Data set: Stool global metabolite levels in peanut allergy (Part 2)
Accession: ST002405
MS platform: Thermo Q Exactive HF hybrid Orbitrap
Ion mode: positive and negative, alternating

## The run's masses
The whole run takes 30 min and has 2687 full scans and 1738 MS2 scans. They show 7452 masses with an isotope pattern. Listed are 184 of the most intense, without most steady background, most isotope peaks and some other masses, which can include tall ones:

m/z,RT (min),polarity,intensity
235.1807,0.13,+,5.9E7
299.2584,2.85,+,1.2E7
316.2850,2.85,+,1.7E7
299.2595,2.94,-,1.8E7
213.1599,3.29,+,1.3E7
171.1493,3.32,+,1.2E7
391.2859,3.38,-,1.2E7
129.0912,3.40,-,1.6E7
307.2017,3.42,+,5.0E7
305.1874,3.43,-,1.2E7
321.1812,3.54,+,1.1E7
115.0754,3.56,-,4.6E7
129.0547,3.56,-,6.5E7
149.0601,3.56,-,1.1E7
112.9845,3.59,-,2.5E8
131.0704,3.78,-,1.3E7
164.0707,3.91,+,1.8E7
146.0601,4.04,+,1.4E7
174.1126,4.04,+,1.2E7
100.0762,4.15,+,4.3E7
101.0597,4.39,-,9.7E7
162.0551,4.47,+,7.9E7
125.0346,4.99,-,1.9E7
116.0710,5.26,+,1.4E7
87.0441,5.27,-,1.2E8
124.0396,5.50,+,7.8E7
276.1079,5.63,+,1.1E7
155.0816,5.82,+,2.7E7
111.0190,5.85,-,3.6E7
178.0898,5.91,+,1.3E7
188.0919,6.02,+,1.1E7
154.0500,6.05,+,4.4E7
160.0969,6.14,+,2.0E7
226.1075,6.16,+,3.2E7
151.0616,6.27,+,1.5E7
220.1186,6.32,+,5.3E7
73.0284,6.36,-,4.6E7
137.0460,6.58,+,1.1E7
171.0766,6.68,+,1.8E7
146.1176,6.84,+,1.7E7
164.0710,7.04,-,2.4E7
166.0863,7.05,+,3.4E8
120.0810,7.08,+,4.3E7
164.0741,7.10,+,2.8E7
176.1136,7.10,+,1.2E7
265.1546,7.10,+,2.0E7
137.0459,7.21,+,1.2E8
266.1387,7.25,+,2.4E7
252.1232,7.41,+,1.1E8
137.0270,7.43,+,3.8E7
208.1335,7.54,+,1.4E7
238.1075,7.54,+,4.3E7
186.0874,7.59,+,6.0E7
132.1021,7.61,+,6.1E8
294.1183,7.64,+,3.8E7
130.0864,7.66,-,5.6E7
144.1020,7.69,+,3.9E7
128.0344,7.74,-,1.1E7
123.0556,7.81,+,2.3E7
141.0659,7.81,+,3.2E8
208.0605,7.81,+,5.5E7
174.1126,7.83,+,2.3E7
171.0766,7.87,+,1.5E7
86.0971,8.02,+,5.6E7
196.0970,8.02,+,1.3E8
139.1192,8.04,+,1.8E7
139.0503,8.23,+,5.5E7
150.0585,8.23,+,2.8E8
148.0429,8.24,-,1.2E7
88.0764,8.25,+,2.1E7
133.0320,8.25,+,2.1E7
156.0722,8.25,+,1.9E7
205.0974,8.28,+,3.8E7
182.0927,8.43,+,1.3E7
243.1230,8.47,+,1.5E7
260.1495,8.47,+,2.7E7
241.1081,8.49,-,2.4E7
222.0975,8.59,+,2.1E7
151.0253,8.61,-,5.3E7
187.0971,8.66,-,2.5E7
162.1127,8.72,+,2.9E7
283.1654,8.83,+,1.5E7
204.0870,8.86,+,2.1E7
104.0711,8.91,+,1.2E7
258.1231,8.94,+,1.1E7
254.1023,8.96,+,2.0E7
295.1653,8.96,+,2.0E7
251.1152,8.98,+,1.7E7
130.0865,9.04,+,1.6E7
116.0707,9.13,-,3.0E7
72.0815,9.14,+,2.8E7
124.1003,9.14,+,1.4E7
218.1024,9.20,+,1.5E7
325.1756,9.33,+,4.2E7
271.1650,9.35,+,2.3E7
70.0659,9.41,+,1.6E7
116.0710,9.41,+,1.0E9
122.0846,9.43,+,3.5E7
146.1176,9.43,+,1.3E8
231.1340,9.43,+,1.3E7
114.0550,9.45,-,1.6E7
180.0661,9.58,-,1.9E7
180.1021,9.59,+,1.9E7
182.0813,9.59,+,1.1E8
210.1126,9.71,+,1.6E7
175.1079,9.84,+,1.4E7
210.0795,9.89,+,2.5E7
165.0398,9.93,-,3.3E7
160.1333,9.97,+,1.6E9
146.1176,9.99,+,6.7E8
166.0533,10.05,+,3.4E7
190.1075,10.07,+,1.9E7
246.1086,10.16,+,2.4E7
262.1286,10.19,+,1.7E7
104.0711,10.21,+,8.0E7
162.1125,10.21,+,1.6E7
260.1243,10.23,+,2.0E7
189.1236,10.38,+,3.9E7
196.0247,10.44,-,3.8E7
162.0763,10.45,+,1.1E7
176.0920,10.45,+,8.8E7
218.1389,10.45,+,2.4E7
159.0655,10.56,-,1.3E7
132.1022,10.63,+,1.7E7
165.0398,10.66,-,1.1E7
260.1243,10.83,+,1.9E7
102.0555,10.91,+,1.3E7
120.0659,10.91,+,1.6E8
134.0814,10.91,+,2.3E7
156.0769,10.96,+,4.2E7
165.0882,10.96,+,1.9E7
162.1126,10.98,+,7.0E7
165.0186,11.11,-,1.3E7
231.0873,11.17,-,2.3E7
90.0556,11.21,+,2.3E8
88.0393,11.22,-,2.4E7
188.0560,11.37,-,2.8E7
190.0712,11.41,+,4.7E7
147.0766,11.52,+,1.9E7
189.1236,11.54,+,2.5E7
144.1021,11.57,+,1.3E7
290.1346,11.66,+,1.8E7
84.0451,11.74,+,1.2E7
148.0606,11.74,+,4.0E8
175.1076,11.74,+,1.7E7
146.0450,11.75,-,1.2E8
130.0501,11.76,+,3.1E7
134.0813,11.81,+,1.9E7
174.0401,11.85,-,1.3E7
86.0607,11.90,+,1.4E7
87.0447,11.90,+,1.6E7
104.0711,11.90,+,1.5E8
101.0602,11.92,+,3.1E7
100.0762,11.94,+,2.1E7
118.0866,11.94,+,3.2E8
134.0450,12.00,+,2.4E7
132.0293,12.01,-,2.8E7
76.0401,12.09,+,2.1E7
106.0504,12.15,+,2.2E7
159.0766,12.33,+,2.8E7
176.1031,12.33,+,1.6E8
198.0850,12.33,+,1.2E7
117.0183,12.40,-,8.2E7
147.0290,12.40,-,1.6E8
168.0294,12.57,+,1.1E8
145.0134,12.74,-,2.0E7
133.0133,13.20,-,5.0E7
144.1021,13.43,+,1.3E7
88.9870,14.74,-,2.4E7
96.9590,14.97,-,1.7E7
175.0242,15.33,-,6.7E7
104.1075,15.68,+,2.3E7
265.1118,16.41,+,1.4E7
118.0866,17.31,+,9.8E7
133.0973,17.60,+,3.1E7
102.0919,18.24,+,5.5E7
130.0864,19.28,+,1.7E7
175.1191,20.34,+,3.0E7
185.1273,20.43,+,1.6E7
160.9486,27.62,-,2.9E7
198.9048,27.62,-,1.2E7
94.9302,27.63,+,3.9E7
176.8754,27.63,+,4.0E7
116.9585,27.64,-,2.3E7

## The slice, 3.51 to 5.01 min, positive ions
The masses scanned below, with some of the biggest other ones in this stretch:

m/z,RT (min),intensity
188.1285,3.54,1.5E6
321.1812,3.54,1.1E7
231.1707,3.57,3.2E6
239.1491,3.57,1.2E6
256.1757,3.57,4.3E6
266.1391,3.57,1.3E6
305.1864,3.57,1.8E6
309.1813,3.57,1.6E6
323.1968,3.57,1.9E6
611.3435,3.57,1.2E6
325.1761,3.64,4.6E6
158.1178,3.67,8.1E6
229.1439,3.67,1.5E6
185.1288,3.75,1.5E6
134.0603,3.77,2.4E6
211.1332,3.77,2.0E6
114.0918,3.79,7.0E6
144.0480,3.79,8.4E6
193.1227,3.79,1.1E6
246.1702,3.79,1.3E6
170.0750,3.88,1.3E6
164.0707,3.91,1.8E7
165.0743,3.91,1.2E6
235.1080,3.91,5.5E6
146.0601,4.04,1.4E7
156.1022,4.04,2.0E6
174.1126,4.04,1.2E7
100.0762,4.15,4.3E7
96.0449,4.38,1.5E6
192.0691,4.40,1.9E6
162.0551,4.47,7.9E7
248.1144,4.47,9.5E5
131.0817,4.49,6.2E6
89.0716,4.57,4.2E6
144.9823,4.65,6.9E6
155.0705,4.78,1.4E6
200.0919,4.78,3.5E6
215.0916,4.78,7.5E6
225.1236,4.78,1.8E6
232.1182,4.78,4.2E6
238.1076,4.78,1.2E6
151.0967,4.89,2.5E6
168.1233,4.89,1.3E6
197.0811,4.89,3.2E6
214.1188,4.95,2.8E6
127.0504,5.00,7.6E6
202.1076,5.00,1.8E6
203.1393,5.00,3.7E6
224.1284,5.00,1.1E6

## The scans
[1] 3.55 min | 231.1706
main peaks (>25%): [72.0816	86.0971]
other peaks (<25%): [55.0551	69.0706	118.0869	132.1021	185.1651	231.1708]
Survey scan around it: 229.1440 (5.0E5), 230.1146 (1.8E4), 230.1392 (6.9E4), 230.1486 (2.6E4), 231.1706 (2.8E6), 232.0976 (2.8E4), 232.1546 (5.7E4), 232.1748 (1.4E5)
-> Tentatively ValylIsoleucine, CCC(C)C(NC(=O)C(N)C(C)C)C(=O)O or a related isomer (C11H22N2O3, [M+H]+). Confidence 0.55. Likely class: Carboxylic acids and derivatives.
Annotated peaks: 231.1708 C11H23N2O3+ (precursor) | 185.1651 C10H21N2O+ | 132.1021 C6H14NO2+ | 86.0971 C5H12N+ | 72.0816 C4H10N+ | 69.0706 C5H9+ | 55.0551 C4H7+

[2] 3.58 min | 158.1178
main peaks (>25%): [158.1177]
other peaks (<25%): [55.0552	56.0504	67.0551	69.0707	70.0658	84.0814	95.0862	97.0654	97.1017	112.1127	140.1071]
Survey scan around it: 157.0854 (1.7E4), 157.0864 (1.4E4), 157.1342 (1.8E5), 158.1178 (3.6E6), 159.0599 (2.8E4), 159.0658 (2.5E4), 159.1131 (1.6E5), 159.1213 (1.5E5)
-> Ion formula C8H16NO2+; adduct and structure open. Confidence 1.00.
Annotated peaks: 158.1177 C8H16NO2+ (precursor) | 140.1071 C8H14NO+ | 112.1127 C7H14N+ | 97.1017 C7H13+ | 97.0654 C6H9O+ | 70.0658 C4H8N+ | 69.0707 C5H9+ | 67.0551 C5H7+ | 55.0552 C4H7+

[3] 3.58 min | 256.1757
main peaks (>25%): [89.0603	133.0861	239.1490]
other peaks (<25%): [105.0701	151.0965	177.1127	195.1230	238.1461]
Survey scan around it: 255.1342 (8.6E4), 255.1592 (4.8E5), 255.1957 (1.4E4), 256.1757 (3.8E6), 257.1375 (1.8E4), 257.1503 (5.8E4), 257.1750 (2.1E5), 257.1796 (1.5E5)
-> pentaethylene glycol, OCCOCCOCCOCCOCCO; C10H22O6, [M+NH4]+. No standard was run. Confidence 0.90. Likely class: Organooxygen compounds.
Annotated peaks: 239.1490 C10H23O6+ | 195.1230 C8H19O5+ | 177.1127 C8H17O4+ | 151.0965 C6H15O4+ | 133.0861 C6H13O3+ | 105.0701 C8H9+ | 89.0603 C4H9O2+
Structure candidates for C10H22O6 [M+NH4]+, most likely first: pentaethylene glycol, OCCOCCOCCOCCOCCO, p=0.90 | something else, p=0.10

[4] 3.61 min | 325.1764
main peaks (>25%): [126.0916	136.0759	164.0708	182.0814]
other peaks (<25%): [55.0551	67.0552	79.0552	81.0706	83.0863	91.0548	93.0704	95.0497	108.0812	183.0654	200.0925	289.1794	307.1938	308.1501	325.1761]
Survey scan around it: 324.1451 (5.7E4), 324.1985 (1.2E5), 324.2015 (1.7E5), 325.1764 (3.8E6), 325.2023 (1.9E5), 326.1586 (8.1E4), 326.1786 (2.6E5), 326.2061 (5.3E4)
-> Tentative composition C16H25N2O5+. Another ion of the same compound would help confirm this. Confidence 0.66.
Annotated peaks: 325.1761 C16H25N2O5+ (precursor) | 308.1501 C16H22NO5+ | 182.0814 C9H12NO3+ | 164.0708 C9H10NO2+ | 136.0759 C8H10NO+ | 126.0916 C7H12NO+ | 91.0548 C7H7+ | 83.0863 C6H11+ | 55.0551 C4H7+

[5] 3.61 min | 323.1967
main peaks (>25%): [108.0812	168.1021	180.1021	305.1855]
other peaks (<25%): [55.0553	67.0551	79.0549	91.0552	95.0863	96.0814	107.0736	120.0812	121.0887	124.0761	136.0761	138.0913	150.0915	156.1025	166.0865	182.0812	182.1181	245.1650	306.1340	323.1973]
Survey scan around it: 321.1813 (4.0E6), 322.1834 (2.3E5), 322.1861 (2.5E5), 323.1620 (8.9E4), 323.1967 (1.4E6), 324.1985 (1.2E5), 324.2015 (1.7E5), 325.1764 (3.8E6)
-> Tentative composition C17H27N2O4+. Confidence 0.64.
Annotated peaks: 323.1973 C17H27N2O4+ (precursor) | 305.1855 C17H25N2O3+ | 245.1650 C15H21N2O+ | 182.0812 C9H12NO3+ | 180.1021 C10H14NO2+ | 168.1021 C9H14NO2+ | 166.0865 C9H12NO2+ | 138.0913 C8H12NO+ | 124.0761 C7H10NO+ | 120.0812 C8H10N+ | 108.0812 C7H10N+ | 91.0552 C7H7+ | 67.0551 C5H7+

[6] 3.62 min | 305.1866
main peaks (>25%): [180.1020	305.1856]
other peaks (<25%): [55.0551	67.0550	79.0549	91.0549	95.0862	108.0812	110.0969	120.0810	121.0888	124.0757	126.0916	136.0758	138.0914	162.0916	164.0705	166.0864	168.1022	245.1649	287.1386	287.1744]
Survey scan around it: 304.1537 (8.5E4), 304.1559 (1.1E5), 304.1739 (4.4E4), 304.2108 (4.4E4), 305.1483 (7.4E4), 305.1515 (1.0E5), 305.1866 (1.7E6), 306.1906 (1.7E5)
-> Appears at about the same time as scan 5, which has this ion among its fragments, so it may be a piece broken off in the ion source. Going by this scan only: Ion formula C17H25N2O3+; adduct and structure open. Confidence 0.98.
Annotated peaks: 305.1856 C17H25N2O3+ (precursor) | 245.1649 C15H21N2O+ | 180.1020 C10H14NO2+ | 168.1022 C9H14NO2+ | 166.0864 C9H12NO2+ | 164.0705 C9H10NO2+ | 138.0914 C8H12NO+ | 124.0757 C7H10NO+ | 120.0810 C8H10N+ | 108.0812 C7H10N+ | 95.0862 C7H11+ | 67.0550 C5H7+ | 55.0551 C4H7+

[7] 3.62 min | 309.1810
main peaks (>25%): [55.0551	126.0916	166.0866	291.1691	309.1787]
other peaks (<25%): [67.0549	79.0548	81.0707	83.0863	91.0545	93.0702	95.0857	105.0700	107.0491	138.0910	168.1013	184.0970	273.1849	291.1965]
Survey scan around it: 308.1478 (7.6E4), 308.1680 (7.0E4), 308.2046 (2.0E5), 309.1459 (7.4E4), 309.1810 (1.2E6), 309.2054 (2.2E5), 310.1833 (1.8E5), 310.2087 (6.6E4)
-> Small ions: 126.0916 C7H12NO+, 91.0545 C7H7+, 83.0863 C6H11+, 81.0707 C6H9+, 55.0551 C4H7+.

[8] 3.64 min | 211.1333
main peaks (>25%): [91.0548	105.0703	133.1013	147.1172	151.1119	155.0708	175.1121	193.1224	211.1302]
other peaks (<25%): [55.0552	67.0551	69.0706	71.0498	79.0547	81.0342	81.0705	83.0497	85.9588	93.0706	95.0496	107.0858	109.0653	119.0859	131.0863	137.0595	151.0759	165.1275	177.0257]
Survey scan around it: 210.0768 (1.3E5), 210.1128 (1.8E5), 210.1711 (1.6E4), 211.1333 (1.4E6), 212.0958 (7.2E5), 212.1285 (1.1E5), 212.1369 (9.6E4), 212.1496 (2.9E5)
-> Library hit: Jasmonic acid; C12H18O3; [M+H]+; CCC=CCC1C(=O)CCC1CC(=O)O. Compound class: Lipids and lipid-like molecules / Fatty Acyls.
Annotated peaks: 193.1224 C12H17O2+ | 175.1121 C12H15O+ | 165.1275 C11H17O+ | 155.0708 C8H11O3+ | 151.1119 C10H15O+ | 151.0759 C9H11O2+ | 147.1172 C11H15+ | 137.0595 C8H9O2+ | 133.1013 C10H13+ | 131.0863 C10H11+ | 119.0859 C9H11+ | 109.0653 C7H9O+ | 107.0858 C8H11+ | 105.0703 C8H9+ | 95.0496 C6H7O+ | 93.0706 C7H9+ | 91.0548 C7H7+ | 83.0497 C5H7O+ | 81.0705 C6H9+ | 79.0547 C6H7+ | 71.0498 C4H7O+ | 69.0706 C5H9+ | 67.0551 C5H7+

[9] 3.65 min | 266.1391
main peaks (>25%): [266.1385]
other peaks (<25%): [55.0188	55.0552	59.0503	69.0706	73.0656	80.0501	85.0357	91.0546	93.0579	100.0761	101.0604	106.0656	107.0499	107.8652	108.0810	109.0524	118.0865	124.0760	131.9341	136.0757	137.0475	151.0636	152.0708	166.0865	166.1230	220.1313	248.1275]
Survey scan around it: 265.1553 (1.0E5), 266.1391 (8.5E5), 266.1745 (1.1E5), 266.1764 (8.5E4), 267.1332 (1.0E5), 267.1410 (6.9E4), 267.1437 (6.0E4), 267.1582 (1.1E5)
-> Ion formula C14H20NO4+; adduct and structure open. Confidence 0.95.
Annotated peaks: 266.1385 C14H20NO4+ (precursor) | 248.1275 C14H18NO3+ | 166.1230 C10H16NO+ | 166.0865 C9H12NO2+ | 152.0708 C8H10NO2+ | 137.0475 C7H7NO2+• | 136.0757 C8H10NO+ | 124.0760 C7H10NO+ | 118.0865 C5H12NO2+ | 108.0810 C7H10N+ | 107.0499 C7H7O+ | 106.0656 C7H8N+ | 101.0604 C5H9O2+ | 100.0761 C5H10NO+ | 91.0546 C7H7+ | 80.0501 C5H6N+ | 73.0656 C4H9O+ | 69.0706 C5H9+ | 59.0503 C3H7O+ | 55.0552 C4H7+ | 55.0188 C3H3O+

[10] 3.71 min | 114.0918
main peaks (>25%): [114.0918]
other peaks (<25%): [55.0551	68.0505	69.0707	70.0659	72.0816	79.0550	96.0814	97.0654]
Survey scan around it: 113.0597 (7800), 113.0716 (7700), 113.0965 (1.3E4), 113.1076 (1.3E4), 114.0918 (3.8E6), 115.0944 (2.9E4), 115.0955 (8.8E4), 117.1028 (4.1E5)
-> Ion formula C6H12NO+; adduct and structure open. Confidence 1.00.
Annotated peaks: 114.0918 C6H12NO+ (precursor) | 97.0654 C6H9O+ | 96.0814 C6H10N+ | 79.0550 C6H7+ | 72.0816 C4H10N+ | 70.0659 C4H8N+ | 69.0707 C5H9+ | 68.0505 C4H6N+ | 55.0551 C4H7+

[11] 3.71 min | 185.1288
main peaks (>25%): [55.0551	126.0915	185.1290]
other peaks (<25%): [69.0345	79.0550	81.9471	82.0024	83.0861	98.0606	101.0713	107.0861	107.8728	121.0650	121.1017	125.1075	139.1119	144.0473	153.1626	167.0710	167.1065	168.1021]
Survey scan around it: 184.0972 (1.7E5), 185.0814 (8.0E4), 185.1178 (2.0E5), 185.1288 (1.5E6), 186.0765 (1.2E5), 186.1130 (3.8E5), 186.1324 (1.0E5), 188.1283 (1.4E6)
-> Ion formula C9H17N2O2+; adduct and structure open. Confidence 0.94.
Annotated peaks: 185.1290 C9H17N2O2+ (precursor) | 168.1021 C9H14NO2+ | 126.0915 C7H12NO+ | 83.0861 C6H11+ | 55.0551 C4H7+

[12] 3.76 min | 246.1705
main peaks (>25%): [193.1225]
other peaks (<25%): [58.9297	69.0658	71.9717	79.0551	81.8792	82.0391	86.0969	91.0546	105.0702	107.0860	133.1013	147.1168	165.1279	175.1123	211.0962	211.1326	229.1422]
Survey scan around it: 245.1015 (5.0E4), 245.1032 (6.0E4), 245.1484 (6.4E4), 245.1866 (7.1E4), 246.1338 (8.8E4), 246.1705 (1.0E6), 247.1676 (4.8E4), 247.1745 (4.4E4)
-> Ion C12H24NO4+, likely [M+NH4]+ of C12H20O4; structure open. Confidence 0.95.
Annotated peaks: 211.1326 C12H19O3+ | 193.1225 C12H17O2+ | 165.1279 C11H17O+ | 147.1168 C11H15+ | 133.1013 C10H13+ | 107.0860 C8H11+ | 105.0702 C8H9+ | 91.0546 C7H7+ | 79.0551 C6H7+

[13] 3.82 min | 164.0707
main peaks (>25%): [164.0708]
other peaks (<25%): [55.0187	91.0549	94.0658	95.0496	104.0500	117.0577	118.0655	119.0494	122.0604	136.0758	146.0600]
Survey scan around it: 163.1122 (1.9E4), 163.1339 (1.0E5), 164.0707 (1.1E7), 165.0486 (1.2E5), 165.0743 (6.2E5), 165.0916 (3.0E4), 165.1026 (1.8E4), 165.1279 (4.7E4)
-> Ion C9H10NO2+, likely [M+H]+ of C9H9NO2; structure open. Confidence 0.94.
Annotated peaks: 164.0708 C9H10NO2+ (precursor) | 146.0600 C9H8NO+ | 136.0758 C8H10NO+ | 122.0604 C7H8NO+ | 119.0494 C8H7O+ | 118.0655 C8H8N+ | 104.0500 C7H6N+ | 95.0496 C6H7O+ | 94.0658 C6H8N+ | 91.0549 C7H7+ | 55.0187 C3H3O+
Structure candidates for C9H9NO2 [M+H]+, most likely first: O=C1CCc2cccc(O)c2N1, p=0.25 | 5-hydroxy-3,4-dihydro-2(1h)-quinolinone, O=C1CCc2c(O)cccc2N1, p=0.11 | O=C1CCc2cc(O)ccc2N1, p=0.06 | something else, p=0.58

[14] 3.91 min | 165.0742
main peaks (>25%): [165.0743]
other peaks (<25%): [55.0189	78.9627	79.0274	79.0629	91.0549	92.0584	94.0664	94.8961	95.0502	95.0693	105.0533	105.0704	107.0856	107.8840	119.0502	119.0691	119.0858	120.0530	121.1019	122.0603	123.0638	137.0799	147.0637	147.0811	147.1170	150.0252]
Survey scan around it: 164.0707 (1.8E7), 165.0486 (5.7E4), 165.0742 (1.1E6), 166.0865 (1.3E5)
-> Precursor loses H2O to 147.0637, CO to 137.0799, C2H2O to 123.0638, CH2O2 to 119.0691. Small ions: 119.0858 C9H11+, 107.0856 C8H11+, 105.0704 C8H9+, 91.0549 C7H7+. Possible markers: 91.0549 (benzyl or tropylium).

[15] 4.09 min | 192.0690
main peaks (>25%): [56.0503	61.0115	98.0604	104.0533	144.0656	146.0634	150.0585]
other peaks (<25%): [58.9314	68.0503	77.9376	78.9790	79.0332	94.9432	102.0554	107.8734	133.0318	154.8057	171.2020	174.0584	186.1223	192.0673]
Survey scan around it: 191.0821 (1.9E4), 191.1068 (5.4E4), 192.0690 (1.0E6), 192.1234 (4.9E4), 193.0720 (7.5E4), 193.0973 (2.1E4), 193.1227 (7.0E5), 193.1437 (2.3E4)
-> Putatively N-acetyl-dl-methionine (C7H13NO3S, [M+H]+): CSCCC(NC(C)=O)C(=O)O Ambiguous: CCCC(=O)NC(CS)C(=O)O fits too. (Organic acids and derivatives / Carboxylic acids and derivatives).
Annotated peaks: 192.0673 C7H14NO3S+ (precursor) | 150.0585 C5H12NO2S+ | 146.0634 C6H12NOS+ | 144.0656 C6H10NO3+ | 133.0318 C5H9O2S+ | 104.0533 C4H10NS+ | 102.0554 C4H8NO2+ | 98.0604 C5H8NO+ | 61.0115 C2H5S+ | 56.0503 C3H6N+

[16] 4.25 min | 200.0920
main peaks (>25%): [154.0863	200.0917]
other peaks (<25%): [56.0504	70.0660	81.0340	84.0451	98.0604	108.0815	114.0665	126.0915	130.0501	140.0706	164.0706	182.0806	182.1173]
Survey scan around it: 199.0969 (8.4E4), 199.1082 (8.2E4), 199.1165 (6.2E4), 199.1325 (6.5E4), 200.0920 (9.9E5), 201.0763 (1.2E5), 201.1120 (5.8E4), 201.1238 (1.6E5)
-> Ion formula C9H14NO4+; adduct and structure open. Confidence 1.00. Likely class: Carboxylic acids and derivatives.
Annotated peaks: 200.0917 C9H14NO4+ (precursor) | 182.0806 C9H12NO3+ | 164.0706 C9H10NO2+ | 154.0863 C8H12NO2+ | 140.0706 C7H10NO2+ | 126.0915 C7H12NO+ | 84.0451 C4H6NO+ | 81.0340 C5H5O+

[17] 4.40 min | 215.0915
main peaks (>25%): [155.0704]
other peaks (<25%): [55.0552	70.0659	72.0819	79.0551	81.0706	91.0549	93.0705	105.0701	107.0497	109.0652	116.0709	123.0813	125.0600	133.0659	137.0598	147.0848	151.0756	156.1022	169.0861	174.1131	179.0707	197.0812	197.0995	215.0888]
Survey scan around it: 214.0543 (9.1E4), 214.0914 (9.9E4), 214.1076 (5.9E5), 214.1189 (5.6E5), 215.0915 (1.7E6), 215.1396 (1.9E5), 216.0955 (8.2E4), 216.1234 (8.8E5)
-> The ion is best explained as C10H15O5+.
Annotated peaks: 197.0812 C10H13O4+ | 179.0707 C10H11O3+ | 169.0861 C9H13O3+ | 155.0704 C8H11O3+ | 151.0756 C9H11O2+ | 137.0598 C8H9O2+ | 109.0652 C7H9O+ | 105.0701 C8H9+ | 91.0549 C7H7+ | 81.0706 C6H9+ | 79.0551 C6H7+ | 55.0552 C4H7+

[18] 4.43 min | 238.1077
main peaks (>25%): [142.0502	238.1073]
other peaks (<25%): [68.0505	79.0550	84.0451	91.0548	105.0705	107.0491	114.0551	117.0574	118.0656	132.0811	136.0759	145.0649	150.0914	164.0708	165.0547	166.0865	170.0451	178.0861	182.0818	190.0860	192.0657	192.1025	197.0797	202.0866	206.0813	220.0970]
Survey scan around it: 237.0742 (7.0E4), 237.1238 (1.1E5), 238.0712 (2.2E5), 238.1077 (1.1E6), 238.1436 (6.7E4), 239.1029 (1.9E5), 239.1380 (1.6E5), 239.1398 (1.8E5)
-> Tentative composition C12H16NO4+. Confidence 0.88.
Annotated peaks: 238.1073 C12H16NO4+ (precursor) | 220.0970 C12H14NO3+ | 206.0813 C11H12NO3+ | 202.0866 C12H12NO2+ | 192.1025 C11H14NO2+ | 192.0657 C10H10NO3+ | 190.0860 C11H12NO2+ | 182.0818 C9H12NO3+ | 178.0861 C10H12NO2+ | 170.0451 C7H8NO4+ | 166.0865 C9H12NO2+ | 165.0547 C9H9O3+ | 164.0708 C9H10NO2+ | 150.0914 C9H12NO+ | 145.0649 C10H9O+ | 142.0502 C6H8NO3+ | 136.0759 C8H10NO+ | 132.0811 C9H10N+ | 118.0656 C8H8N+ | 114.0551 C5H8NO2+ | 107.0491 C7H7O+ | 105.0705 C8H9+ | 91.0548 C7H7+ | 84.0451 C4H6NO+ | 79.0550 C6H7+ | 68.0505 C4H6N+

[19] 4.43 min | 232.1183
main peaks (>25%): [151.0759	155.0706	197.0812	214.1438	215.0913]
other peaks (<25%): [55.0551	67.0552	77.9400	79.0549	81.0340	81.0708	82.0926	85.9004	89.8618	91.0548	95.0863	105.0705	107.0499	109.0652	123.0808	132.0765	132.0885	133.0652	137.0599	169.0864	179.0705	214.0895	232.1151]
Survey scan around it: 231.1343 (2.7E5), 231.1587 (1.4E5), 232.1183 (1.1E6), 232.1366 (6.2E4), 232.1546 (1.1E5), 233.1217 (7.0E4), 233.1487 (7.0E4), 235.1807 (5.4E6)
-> Ion C10H18NO5+, likely [M+NH4]+ of C10H14O5; structure open. Confidence 0.93.
Annotated peaks: 215.0913 C10H15O5+ | 197.0812 C10H13O4+ | 179.0705 C10H11O3+ | 169.0864 C9H13O3+ | 155.0706 C8H11O3+ | 151.0759 C9H11O2+ | 137.0599 C8H9O2+ | 133.0652 C9H9O+ | 123.0808 C8H11O+ | 109.0652 C7H9O+ | 107.0499 C7H7O+ | 105.0705 C8H9+ | 95.0863 C7H11+ | 91.0548 C7H7+ | 81.0708 C6H9+ | 81.0340 C5H5O+ | 79.0549 C6H7+ | 67.0552 C5H7+ | 55.0551 C4H7+

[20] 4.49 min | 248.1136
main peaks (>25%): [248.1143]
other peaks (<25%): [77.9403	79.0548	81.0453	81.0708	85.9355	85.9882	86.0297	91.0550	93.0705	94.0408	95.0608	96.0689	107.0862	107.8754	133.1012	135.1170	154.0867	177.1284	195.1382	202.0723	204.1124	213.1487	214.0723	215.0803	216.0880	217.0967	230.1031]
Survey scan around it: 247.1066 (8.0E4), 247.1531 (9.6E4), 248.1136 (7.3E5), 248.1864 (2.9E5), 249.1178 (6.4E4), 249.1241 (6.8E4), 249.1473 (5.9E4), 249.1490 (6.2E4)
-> Formula candidates: C11H22NOS2+, score 0.09. Precursor loses H2O to 230.1031, CH4O to 216.0880, C2H6O to 202.0723. Small ions: 154.0867 C8H12NO2+, 95.0608 C5H7N2+, 81.0453 C4H5N2+, 79.0548 C6H7+.

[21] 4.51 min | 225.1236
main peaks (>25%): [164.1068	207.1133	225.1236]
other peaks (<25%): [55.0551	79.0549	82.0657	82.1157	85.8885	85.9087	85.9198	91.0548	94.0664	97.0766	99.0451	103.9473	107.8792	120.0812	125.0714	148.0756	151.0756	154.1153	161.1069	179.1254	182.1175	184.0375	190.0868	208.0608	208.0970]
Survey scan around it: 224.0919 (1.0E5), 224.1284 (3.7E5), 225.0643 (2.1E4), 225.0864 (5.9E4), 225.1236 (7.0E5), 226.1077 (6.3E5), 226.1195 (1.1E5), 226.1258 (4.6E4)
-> Ion formula C11H17N2O3+; adduct and structure open. Confidence 1.00.
Annotated peaks: 225.1236 C11H17N2O3+ (precursor) | 208.0970 C11H14NO3+ | 207.1133 C11H15N2O2+ | 190.0868 C11H12NO2+ | 182.1175 C10H16NO2+ | 164.1068 C10H14NO+ | 161.1069 C10H13N2+ | 148.0756 C9H10NO+ | 125.0714 C6H9N2O+ | 55.0551 C4H7+

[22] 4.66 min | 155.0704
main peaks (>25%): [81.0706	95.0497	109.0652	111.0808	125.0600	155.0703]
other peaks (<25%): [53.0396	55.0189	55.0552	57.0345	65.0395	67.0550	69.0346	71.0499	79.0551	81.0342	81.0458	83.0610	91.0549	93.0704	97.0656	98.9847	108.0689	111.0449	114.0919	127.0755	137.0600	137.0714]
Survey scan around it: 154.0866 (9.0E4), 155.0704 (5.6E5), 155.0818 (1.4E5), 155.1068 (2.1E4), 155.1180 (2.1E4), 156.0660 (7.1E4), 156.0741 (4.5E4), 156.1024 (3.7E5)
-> This mass peaks at the same time as that of scan 19, which has this ion among its fragments, so it may be a piece broken off in the ion source. From this scan alone: Ion formula C8H11O3+; adduct and structure open. Confidence 0.99.
Annotated peaks: 155.0703 C8H11O3+ (precursor) | 137.0600 C8H9O2+ | 127.0755 C7H11O2+ | 125.0600 C7H9O2+ | 111.0808 C7H11O+ | 109.0652 C7H9O+ | 97.0656 C6H9O+ | 95.0497 C6H7O+ | 93.0704 C7H9+ | 91.0549 C7H7+ | 81.0706 C6H9+ | 79.0551 C6H7+ | 67.0550 C5H7+ | 55.0552 C4H7+

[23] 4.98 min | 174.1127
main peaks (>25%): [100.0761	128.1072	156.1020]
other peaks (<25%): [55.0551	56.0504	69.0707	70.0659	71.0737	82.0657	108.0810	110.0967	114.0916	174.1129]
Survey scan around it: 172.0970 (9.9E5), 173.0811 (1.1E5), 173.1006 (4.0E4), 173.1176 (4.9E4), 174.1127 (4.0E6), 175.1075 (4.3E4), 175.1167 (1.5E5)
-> Ion C8H16NO3+, likely [M+H]+ of C8H15NO3; structure open. Confidence 0.92. Likely class: Carboxylic acids and derivatives.
Annotated peaks: 174.1129 C8H16NO3+ (precursor) | 156.1020 C8H14NO2+ | 128.1072 C7H14NO+ | 114.0916 C6H12NO+ | 110.0967 C7H12N+ | 100.0761 C5H10NO+ | 69.0707 C5H9+ | 55.0551 C4H7+
Structure candidates for C8H15NO3 [M+H]+, most likely first: 3-methyl-2-(2-oxopropylamino)butanoic acid, CC(=O)CNC(C(=O)O)C(C)C, p=0.44 | 2,6,6-trimethylmorpholine-3-carboxylic acid, CC1OC(C)(C)CNC1C(=O)O, p=0.07 | CC(C=O)NC(C(=O)O)C(C)C, p=0.05 | something else, p=0.44

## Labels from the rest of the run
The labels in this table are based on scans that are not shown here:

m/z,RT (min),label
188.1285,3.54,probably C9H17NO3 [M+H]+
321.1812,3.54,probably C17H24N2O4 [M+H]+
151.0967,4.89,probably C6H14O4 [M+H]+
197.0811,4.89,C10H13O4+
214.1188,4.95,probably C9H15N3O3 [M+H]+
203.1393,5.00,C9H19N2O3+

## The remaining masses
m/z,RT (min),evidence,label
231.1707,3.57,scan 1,"tentatively ValylIsoleucine or an isomer, C11H22N2O3 [M+H]+"
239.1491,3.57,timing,"probably [M+H]+ of the molecule that gives 256.1757 (pentaethylene glycol), usually a lab contaminant"
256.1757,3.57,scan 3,"pentaethylene glycol, C10H22O6 [M+NH4]+, usually a lab contaminant"
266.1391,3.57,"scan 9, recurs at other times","C14H20NO4+ (perhaps background, or a peak's tail)"
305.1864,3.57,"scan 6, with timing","C17H25N2O3+, probably an in-source fragment of the molecule that gives 323.1968 (tentatively C17H27N2O4+)"
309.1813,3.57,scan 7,unassigned
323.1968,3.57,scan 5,tentatively C17H27N2O4+
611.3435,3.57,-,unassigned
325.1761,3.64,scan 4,tentatively C16H25N2O5+
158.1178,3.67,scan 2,C8H16NO2+
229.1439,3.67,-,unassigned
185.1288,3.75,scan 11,C9H17N2O2+
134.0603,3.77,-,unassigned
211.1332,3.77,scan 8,"putatively Jasmonic acid, C12H18O3 [M+H]+"
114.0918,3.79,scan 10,C6H12NO+
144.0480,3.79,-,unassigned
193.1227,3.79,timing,probably [M+H-H2O]+ of the molecule that gives 211.1332 (putatively Jasmonic acid)
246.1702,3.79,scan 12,probably C12H20O4 [M+NH4]+
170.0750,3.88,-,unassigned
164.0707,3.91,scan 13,probably C9H9NO2 [M+H]+
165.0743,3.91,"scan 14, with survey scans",probably an isotope peak of 164.0707
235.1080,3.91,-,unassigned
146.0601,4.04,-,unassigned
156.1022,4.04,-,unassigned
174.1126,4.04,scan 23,probably C8H15NO3 [M+H]+
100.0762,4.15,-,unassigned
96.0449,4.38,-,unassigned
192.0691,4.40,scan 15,"putatively N-acetyl-dl-methionine or an isomer, C7H13NO3S [M+H]+"
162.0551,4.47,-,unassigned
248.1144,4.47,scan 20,unassigned
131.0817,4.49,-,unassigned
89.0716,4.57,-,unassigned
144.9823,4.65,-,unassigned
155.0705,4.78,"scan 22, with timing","C8H11O3+, probably an in-source fragment of the molecule that gives 215.0916 (C10H15O5+)"
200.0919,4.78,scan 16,C9H14NO4+
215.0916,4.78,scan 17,C10H15O5+
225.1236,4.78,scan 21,C11H17N2O3+
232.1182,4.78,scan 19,probably C10H14O5 [M+NH4]+
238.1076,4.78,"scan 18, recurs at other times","tentatively C12H16NO4+ (perhaps background, or a peak's tail)"
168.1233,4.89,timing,probably [M+NH4]+ of the molecule that gives 151.0967 (C6H14O4)
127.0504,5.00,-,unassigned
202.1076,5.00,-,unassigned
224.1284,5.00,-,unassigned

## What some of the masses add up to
- At 3.57 min, 2 masses probably come from one molecule, pentaethylene glycol (C10H22O6), usually a lab contaminant: 256.1757 [M+NH4]+ and 239.1491 [M+H]+.
- At 3.77 min, 2 masses probably come from one molecule, putatively Jasmonic acid (C12H18O3): 211.1332 [M+H]+ and 193.1227 [M+H-H2O]+.
- At 4.89 min, 2 masses probably come from one molecule, C6H14O4: 151.0967 [M+H]+ and 168.1233 [M+NH4]+.